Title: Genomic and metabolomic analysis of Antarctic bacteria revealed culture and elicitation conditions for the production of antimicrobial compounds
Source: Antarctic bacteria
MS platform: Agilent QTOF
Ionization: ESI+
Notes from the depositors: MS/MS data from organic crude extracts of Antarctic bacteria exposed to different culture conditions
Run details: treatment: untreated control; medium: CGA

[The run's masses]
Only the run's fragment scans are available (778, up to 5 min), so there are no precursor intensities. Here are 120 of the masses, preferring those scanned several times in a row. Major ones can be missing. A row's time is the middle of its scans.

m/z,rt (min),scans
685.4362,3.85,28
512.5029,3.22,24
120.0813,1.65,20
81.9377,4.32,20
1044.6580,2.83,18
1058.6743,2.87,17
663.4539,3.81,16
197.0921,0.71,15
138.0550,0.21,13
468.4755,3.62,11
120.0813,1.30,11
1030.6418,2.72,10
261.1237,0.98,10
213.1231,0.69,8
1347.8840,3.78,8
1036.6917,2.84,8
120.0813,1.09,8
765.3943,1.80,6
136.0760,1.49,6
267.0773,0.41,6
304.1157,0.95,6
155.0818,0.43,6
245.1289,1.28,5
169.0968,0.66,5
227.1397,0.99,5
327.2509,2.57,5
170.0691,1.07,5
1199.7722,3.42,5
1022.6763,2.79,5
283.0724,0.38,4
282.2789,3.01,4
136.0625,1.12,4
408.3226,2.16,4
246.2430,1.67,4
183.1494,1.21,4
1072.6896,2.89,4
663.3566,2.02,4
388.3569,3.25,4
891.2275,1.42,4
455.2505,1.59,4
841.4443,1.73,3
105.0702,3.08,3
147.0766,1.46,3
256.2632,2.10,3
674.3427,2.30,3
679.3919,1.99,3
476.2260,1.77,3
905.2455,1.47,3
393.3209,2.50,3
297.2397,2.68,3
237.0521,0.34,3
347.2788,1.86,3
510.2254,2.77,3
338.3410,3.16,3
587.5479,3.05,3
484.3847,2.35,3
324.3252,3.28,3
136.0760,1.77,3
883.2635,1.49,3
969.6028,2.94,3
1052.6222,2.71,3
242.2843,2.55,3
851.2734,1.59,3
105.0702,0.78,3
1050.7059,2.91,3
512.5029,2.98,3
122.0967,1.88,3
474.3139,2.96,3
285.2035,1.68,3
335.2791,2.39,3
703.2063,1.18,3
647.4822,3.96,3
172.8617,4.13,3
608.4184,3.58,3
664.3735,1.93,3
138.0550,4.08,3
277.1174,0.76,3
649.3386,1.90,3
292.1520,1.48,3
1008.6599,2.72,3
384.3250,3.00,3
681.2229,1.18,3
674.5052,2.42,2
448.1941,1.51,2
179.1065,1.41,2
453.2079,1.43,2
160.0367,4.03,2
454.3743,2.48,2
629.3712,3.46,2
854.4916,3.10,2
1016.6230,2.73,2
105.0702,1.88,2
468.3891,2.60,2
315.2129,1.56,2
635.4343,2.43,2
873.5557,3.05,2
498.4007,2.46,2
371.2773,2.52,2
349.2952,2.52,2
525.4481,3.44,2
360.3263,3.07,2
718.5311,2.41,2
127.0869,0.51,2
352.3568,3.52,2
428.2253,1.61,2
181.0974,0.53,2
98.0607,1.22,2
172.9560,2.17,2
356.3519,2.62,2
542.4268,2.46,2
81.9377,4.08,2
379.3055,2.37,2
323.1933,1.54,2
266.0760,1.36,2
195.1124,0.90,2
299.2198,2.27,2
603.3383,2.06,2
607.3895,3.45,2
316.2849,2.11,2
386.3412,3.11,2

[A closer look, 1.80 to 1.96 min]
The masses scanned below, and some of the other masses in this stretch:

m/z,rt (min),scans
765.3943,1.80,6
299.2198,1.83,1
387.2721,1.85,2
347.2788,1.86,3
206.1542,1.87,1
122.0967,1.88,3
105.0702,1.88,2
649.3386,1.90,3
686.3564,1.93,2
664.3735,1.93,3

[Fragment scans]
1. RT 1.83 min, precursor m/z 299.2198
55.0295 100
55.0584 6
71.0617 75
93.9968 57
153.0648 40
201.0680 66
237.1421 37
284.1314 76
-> Low-mass fragments fit 71.0617 C3H7N2+, 55.0295 C2H3N2+.

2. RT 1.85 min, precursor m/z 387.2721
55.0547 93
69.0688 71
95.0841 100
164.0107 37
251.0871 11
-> Ion formula probably C21H39O6+. A better scan would help confirm this. (p = 0.82).
Peak assignments: 55.0547 C4H7+; 69.0688 C5H9+; 95.0841 C7H11+

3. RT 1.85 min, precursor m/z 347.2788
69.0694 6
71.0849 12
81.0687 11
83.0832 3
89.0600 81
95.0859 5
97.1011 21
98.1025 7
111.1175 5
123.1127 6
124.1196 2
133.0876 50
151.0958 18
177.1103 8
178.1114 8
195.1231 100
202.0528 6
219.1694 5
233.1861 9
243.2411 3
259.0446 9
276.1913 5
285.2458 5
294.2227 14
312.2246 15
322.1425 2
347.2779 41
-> Ion C19H39O5+, likely [M+H]+ of C19H38O5; structure open. (p = 0.81).
Peak assignments: 69.0694 C5H9+; 71.0849 C5H11+; 81.0687 C6H9+; 95.0859 C7H11+; 97.1011 C7H13+; 111.1175 C8H15+; 151.0958 C6H15O4+; 195.1231 C8H19O5+; 347.2779 precursor

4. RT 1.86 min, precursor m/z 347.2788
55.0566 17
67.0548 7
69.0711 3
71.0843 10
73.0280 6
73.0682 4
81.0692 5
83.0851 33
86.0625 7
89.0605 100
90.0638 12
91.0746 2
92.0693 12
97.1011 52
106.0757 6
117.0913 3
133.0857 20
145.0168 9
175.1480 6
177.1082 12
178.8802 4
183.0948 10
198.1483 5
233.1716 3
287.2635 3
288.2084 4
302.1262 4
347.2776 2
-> Ion formula probably C19H39O5+. (p = 0.59).
Candidates, with the chance of each: 3,6,9,12,15-Pentaoxatetracosan-1-ol, CCCCCCCCCOCCOCCOCCOCCOCCO as [M+H-H2O]+: 0.19; 2-[2-(2-hydroxyethoxy)ethoxy]ethyl tridecanoate, CCCCCCCCCCCCC(=O)OCCOCCOCCO as [M+H]+: 0.05; 2-[2-[2-(2-undec-10-enoxyethoxy)ethoxy]ethoxy]ethanol, C=CCCCCCCCCCOCCOCCOCCOCCO as [M+H]+: 0.04; something else: 0.72
Peak assignments: 67.0548 C5H7+; 71.0843 C5H11+; 73.0280 C3H5O2+; 81.0692 C6H9+; 83.0851 C6H11+; 97.1011 C7H13+; 175.1480 C13H19+; 347.2776 precursor

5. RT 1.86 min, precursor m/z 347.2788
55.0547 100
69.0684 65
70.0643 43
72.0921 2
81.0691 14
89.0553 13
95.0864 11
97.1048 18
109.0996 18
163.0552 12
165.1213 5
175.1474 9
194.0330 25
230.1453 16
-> Formula candidates: C20H35N4O+ 0.57. Top candidate: [M+H]+ of C20H34N4O. Under C20H35N4O+: fragment formulas: 175.1474 C13H19+, 163.0552 C13H7+, 109.0996 C8H13+, 95.0864 C7H11+, 81.0691 C6H9+, 70.0643 C4H8N+, 69.0684 C5H9+, 55.0547 C4H7+.

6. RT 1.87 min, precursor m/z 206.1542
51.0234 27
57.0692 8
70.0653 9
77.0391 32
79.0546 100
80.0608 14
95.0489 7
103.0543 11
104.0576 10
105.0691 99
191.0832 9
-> Ion formula probably C13H20NO+. (p = 0.88).
Peak assignments: 51.0234 C4H3+; 57.0692 C4H9+; 70.0653 C4H8N+; 77.0391 C6H5+; 79.0546 C6H7+; 95.0489 C6H7O+; 103.0543 C8H7+; 105.0691 C8H9+

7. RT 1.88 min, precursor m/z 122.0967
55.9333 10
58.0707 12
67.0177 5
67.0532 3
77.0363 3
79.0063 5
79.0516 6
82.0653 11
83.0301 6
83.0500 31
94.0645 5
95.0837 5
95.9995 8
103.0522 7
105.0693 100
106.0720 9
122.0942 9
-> Ion C8H12N+, likely [M+H]+ of C8H11N; structure open. (p = 0.95).
Candidates for C8H11N [M+H]+, with the chance of each: Phenethylamine, NCCc1ccccc1: 0.13; Phenylethylamine, CC(N)c1ccccc1: 0.05; 2-methyl-6-methylidenecyclohexa-2,4-dien-1-amine, C=C1C=CC=C(C)C1N: 0.04; something else: 0.78
Peak assignments: 82.0653 C5H8N+ loss of C3H4; 94.0645 C6H8N+ loss of C2H4; 95.0837 C7H11+ loss of HCN; 105.0693 C8H9+ loss of NH3

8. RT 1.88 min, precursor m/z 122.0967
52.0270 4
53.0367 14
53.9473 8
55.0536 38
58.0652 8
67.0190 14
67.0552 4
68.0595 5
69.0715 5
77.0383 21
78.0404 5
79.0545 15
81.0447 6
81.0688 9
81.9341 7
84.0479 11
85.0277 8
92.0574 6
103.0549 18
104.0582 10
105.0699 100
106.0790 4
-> Composition C8H12N+; not identified further. (p = 0.99).
Peak assignments: 55.0536 C4H7+ loss of C4H5N; 58.0652 C3H8N+ loss of C5H4; 67.0552 C5H7+ loss of C3H5N; 77.0383 C6H5+ loss of C2H7N; 79.0545 C6H7+ loss of C2H5N; 81.0688 C6H9+ loss of C2H3N; 105.0699 C8H9+ loss of NH3

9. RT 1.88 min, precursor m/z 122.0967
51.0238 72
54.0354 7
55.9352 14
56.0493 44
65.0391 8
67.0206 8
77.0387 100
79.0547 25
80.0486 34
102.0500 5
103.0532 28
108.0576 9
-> Ion C8H12N+, likely [M+H]+ of C8H11N; structure open. A better scan would help confirm this. (p = 0.89).
Peak assignments: 51.0238 C4H3+ loss of C4H9N; 56.0493 C3H6N+ loss of C5H6; 65.0391 C5H5+ loss of C3H7N; 77.0387 C6H5+ loss of C2H7N; 79.0547 C6H7+ loss of C2H5N; 80.0486 C5H6N+ loss of C3H6

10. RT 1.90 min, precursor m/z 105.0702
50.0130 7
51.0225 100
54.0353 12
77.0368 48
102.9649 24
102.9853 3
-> Elutes with scan 7, and the two masses fit one molecule, C8H11N, as [M+H]+ there and [M+H-NH3]+ here. The ion is then C8H9+.
Peak assignments: 51.0225 C4H3+ loss of C4H6; 77.0368 C6H5+ loss of C2H4

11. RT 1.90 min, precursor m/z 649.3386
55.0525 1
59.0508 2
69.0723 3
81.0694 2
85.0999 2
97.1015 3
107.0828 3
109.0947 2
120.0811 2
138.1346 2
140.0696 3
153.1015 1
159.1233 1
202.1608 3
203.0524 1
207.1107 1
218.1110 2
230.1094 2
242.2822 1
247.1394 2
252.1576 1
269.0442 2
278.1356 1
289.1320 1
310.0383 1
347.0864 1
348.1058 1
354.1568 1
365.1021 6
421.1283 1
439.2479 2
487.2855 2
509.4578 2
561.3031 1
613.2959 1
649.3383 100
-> Neutral losses: C6H10O5 to 487.2855. Low-mass fragments fit 120.0811 C8H10N+, 97.1015 C7H13+, 85.0999 C6H13+, 55.0525 C4H7+.

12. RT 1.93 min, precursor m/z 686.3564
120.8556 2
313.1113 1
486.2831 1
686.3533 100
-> Ion formula probably C33H53N5NaO7S+. This ion alone may not settle the call.

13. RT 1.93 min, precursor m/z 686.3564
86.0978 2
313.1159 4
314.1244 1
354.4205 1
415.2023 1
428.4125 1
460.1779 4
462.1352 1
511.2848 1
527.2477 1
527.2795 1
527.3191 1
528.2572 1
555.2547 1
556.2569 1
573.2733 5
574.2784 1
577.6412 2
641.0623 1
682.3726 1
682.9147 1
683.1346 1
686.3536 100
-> Ion formula probably C33H53N5NaO7S+. This ion alone may not settle the call. (p = 0.73).
Peak assignments: 462.1352 C21H24N3O7S+; 686.3536 precursor

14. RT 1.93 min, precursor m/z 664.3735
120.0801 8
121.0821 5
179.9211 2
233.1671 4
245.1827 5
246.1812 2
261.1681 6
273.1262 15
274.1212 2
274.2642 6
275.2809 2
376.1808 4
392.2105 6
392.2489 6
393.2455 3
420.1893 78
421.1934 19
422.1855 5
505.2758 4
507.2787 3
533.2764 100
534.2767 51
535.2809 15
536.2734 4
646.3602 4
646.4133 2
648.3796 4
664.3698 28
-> Ion C33H54N5O7S+, likely [M+H]+ of C33H53N5O7S; structure open. (p = 0.75).
Candidates for C33H53N5O7S [M+H]+, with the chance of each: CCC(C)C(NC(=O)C(NC(=O)C(Cc1ccccc1)NC(=O)C(CC(C)C)NC(=O)C(CCSC)NC=O)C(C)CC)C(=O)O: 0.38; something else: 0.62
Peak assignments: 120.0801 C8H10N+; 422.1855 C19H28N5O4S+; 536.2734 C27H42N3O6S+; 664.3698 precursor

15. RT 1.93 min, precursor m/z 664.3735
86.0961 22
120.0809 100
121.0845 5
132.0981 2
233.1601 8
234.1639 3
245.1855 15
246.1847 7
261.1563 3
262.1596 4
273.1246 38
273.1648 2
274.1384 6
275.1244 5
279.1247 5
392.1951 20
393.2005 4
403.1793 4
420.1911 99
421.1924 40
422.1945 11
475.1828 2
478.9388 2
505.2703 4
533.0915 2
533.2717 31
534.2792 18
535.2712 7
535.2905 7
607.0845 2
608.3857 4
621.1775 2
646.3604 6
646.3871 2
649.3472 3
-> Ion C33H54N5O7S+, likely [M+H]+ of C33H53N5O7S; structure open. (p = 0.75).
Candidates for C33H53N5O7S [M+H]+, with the chance of each: CCC(C)C(NC(=O)C(NC(=O)C(Cc1ccccc1)NC(=O)C(CC(C)C)NC(=O)C(CCSC)NC=O)C(C)CC)C(=O)O: 0.38; CSCCC(NC=O)C(=O)NC(CC(C)C)C(=O)NC(CC(C)C)C(=O)NC(CC(C)C)C(=O)NC(Cc1ccccc1)C(=O)O: 0.05; CCC(C)C(NC(=O)C(CC(C)C)NC(=O)C(Cc1ccccc1)NC(=O)C(NC(=O)C(CCSC)NC(C)=O)C(C)C)C(=O)O (in silico): 0.03; something else: 0.54
Peak assignments: 86.0961 C5H12N+; 120.0809 C8H10N+; 233.1601 C9H21N4O3+; 245.1855 C12H25N2O3+; 246.1847 C16H24NO+; 533.2717 C28H41N2O6S+; 534.2792 C31H40N3O3S+; 608.3857 C31H54N5O5S+ loss of C2O2; 646.3604 C33H52N5O6S+ loss of H2O

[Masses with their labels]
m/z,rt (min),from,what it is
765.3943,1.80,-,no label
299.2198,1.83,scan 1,no label
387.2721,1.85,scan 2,tentatively C21H39O6+
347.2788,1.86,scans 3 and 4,probably C19H38O5 [M+H]+
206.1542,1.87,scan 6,tentatively C13H20NO+
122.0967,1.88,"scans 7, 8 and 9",probably C8H11N [M+H]+
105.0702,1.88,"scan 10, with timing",probably [M+H-NH3]+ of the molecule that gives 122.0967 (C8H11N)
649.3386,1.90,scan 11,no label
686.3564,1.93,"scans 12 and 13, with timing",probably [M+Na]+ of the molecule that gives 664.3735 (C33H53N5O7S)
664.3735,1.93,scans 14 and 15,probably C33H53N5O7S [M+H]+

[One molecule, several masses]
- At 1.88 min, 2 masses probably come from one molecule, C8H11N: 122.0967 [M+H]+ and 105.0702 [M+H-NH3]+.
- At 1.93 min, 2 masses probably come from one molecule, C33H53N5O7S: 664.3735 [M+H]+ and 686.3564 [M+Na]+.